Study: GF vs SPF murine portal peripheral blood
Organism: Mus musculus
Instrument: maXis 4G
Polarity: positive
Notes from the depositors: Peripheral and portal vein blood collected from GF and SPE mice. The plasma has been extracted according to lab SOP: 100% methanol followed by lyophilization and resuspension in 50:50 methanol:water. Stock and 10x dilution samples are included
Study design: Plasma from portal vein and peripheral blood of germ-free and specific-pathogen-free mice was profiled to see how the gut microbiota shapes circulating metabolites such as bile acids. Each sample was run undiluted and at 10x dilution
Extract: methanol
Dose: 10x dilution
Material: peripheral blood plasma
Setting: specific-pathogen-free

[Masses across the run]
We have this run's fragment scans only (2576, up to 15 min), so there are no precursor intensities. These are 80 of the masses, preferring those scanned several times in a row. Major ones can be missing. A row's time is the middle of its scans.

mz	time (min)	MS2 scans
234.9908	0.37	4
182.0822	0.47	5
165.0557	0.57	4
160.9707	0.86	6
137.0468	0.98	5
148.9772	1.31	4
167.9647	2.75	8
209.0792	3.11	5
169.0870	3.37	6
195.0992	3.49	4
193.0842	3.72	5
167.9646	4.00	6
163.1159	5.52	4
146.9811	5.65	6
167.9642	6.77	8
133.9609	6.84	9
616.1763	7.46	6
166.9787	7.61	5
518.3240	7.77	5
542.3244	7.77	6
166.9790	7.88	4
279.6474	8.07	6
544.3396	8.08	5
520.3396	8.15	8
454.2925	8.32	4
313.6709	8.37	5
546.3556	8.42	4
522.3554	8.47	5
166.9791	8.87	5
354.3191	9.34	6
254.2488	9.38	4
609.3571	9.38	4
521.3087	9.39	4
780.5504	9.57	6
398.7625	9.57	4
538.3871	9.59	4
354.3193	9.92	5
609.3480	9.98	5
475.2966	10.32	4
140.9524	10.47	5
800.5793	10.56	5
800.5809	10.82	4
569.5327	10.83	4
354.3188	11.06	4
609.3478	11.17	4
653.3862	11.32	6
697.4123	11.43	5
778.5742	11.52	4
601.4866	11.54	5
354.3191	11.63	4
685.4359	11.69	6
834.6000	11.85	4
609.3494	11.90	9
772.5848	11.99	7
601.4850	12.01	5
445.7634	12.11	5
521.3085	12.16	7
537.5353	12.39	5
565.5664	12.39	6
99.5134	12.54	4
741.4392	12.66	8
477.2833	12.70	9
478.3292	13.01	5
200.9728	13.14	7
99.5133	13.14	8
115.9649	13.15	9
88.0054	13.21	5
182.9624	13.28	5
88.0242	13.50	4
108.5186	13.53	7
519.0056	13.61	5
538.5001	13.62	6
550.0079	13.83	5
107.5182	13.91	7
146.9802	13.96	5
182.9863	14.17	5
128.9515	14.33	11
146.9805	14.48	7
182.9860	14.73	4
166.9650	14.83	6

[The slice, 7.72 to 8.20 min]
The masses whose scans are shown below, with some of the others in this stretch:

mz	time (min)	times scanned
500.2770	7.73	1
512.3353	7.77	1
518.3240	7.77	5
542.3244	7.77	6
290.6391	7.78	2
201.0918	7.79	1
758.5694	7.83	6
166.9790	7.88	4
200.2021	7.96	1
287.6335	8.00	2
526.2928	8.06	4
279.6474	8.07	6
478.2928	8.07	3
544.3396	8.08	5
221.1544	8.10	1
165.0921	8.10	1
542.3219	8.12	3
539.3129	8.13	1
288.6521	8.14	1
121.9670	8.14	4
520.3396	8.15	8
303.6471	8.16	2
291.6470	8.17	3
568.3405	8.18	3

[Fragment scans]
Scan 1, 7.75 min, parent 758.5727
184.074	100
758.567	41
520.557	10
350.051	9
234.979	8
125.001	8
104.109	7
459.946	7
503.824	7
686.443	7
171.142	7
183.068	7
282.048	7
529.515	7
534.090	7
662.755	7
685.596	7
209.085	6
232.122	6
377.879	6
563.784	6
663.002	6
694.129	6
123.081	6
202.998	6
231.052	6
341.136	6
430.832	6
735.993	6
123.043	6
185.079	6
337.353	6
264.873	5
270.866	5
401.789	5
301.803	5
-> phosphatidylcholine; PC 34:2; C42H80NO8P; [M+H]+.
Assigned peaks: 758.567: precursor; 184.074: C5H15NO4P+; 125.001: C2H6O4P+; 123.081: C8H11O+

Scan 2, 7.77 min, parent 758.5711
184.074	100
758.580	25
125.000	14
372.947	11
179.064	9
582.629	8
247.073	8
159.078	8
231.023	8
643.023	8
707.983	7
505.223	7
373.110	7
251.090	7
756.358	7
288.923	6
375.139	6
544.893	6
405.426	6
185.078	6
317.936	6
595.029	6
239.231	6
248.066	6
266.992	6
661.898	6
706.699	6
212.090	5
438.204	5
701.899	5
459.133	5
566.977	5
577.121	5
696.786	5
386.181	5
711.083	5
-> [M+H]+ of PC 34:2, C42H80NO8P (rule-based lipid annotation).
Assigned peaks: 758.580: precursor; 231.023: C12H8O3P+; 184.074: C5H15NO4P+

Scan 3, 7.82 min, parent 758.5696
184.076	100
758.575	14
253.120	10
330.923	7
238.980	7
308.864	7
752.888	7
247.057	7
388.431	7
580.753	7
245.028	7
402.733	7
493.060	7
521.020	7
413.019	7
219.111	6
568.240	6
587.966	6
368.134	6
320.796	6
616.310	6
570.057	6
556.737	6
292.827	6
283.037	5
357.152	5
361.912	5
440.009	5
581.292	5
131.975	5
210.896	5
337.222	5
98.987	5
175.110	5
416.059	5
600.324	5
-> [M+H]+ of PC 34:2, C42H80NO8P (rule-based lipid annotation).
Assigned peaks: 758.575: precursor; 283.037: C12H12O6P+; 184.076: C5H15NO4P+

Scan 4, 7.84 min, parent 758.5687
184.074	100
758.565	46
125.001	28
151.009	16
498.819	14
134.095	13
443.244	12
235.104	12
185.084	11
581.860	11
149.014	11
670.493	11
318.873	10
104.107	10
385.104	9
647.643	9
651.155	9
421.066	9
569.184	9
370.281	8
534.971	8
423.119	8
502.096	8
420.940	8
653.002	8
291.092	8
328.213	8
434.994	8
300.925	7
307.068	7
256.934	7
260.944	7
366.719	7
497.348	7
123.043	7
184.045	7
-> Fragments are those of a phosphatidylcholine. Mass fits PC 34:2, C42H80NO8P, as [M+H]+.
Assigned peaks: 443.244: C22H38NO6P+•; 328.213: C17H30NO5+; 185.084: C12H11NO+•; 184.074: C5H15NO4P+; 125.001: C2H6O4P+; 104.107: C5H14NO+

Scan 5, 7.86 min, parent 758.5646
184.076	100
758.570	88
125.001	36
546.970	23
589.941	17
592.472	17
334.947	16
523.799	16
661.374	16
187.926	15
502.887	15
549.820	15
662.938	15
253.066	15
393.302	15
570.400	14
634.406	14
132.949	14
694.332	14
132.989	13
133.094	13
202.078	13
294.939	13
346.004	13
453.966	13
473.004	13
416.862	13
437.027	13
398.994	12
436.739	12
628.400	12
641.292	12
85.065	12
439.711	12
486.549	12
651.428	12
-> Ion formula C42H81NO8P+; adduct and structure open. A better scan would help confirm this. Some main peaks are unassigned, so the spectrum may be mixed.

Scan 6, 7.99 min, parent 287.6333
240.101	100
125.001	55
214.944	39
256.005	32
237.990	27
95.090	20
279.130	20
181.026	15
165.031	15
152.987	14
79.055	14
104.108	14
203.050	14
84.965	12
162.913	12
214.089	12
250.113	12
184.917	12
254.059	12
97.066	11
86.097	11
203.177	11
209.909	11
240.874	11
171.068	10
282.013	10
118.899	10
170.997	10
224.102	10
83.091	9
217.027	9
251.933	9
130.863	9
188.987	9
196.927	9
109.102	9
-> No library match. No formula scored well.

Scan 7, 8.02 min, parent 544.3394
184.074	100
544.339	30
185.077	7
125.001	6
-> Tentatively the lipid LPC 20:4 (C28H50NO7P, [M+H]+).
Assigned peaks: 544.339: precursor; 184.074: C5H15NO4P+; 125.001: C2H6O4P+

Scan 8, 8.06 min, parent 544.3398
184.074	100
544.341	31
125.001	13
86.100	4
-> C28H51NO7P+; most likely C28H50NO7P as [M+H]+. No structure assigned. Class: Glycerophospholipids. A better scan would help confirm this.
Assigned peaks: 544.341: precursor; 184.074: C5H15NO4P+; 125.001: C2H6O4P+

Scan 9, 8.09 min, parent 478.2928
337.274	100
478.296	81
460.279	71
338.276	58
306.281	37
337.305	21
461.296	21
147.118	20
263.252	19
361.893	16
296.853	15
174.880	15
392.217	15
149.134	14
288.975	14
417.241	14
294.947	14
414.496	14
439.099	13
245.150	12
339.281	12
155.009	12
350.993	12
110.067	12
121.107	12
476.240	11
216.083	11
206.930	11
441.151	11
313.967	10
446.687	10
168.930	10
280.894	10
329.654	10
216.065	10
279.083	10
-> Probably LPE 18:2, C23H44NO7P, as [M+H]+.

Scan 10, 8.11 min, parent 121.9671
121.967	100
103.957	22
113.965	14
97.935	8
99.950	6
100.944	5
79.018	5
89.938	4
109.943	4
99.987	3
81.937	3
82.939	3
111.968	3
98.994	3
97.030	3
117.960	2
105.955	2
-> Likely inorganic or metal-containing ion.

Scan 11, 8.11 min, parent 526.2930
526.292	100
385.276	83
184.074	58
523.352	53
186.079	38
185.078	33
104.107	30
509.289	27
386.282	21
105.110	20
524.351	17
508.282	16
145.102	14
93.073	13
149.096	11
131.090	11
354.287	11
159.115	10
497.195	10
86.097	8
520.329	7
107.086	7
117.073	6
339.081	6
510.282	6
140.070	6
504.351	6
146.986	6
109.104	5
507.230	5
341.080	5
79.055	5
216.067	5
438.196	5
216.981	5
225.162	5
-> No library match. No formula scored well. Losses from the precursor: C2H8NO4P to 385.276.

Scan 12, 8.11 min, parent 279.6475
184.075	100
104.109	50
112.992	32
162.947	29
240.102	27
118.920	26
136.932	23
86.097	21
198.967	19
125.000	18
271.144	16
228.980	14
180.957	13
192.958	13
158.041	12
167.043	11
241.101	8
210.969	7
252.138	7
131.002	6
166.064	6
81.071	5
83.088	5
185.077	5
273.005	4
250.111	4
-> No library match. No formula scored well.

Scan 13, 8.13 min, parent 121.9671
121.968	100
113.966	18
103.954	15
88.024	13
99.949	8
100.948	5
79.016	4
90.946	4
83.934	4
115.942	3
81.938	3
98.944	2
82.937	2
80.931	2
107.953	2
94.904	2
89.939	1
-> Likely inorganic or metal-containing ion.

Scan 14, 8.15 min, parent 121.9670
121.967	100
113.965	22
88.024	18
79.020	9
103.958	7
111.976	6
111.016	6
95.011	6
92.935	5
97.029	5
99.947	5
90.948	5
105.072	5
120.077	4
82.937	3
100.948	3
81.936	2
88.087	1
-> Likely inorganic or metal-containing ion. A better scan would help confirm this.

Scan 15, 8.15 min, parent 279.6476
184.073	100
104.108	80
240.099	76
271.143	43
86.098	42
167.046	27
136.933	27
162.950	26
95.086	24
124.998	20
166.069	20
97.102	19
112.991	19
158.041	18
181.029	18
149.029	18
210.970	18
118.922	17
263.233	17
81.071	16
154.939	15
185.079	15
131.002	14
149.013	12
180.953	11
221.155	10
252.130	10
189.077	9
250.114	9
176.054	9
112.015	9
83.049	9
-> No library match. No formula scored well.

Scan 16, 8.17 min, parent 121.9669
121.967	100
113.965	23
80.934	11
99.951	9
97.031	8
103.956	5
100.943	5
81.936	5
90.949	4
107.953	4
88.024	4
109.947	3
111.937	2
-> Likely inorganic or metal-containing ion.

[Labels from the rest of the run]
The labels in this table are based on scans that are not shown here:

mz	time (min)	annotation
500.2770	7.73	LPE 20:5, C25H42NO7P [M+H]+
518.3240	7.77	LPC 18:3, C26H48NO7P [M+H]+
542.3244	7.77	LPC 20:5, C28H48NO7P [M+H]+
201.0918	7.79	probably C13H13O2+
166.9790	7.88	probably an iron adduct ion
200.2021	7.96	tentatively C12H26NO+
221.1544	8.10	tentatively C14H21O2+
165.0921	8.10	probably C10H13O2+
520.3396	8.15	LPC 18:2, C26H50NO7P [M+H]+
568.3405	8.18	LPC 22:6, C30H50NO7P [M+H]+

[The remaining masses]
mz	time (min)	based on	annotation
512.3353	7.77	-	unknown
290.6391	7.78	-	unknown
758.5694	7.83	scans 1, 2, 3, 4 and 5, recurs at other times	PC 34:2, C42H80NO8P [M+H]+ (perhaps background, or a peak's tail)
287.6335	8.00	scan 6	unknown
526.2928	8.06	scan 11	unknown
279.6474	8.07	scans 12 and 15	unknown
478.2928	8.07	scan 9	likely LPE 18:2, C23H44NO7P [M+H]+
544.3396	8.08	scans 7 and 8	tentatively LPC 20:4, C28H50NO7P [M+H]+
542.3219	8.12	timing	probably [M+Na]+ of the molecule that gives 520.3396 (LPC 18:2)
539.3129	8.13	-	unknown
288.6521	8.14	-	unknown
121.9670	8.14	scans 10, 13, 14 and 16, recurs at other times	probably an inorganic or metal-containing ion (perhaps background, or a peak's tail)
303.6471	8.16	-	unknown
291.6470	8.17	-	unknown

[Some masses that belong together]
- At 8.15 min, 2 masses probably come from one molecule, LPC 18:2 (C26H50NO7P): 520.3396 [M+H]+ and 542.3219 [M+Na]+.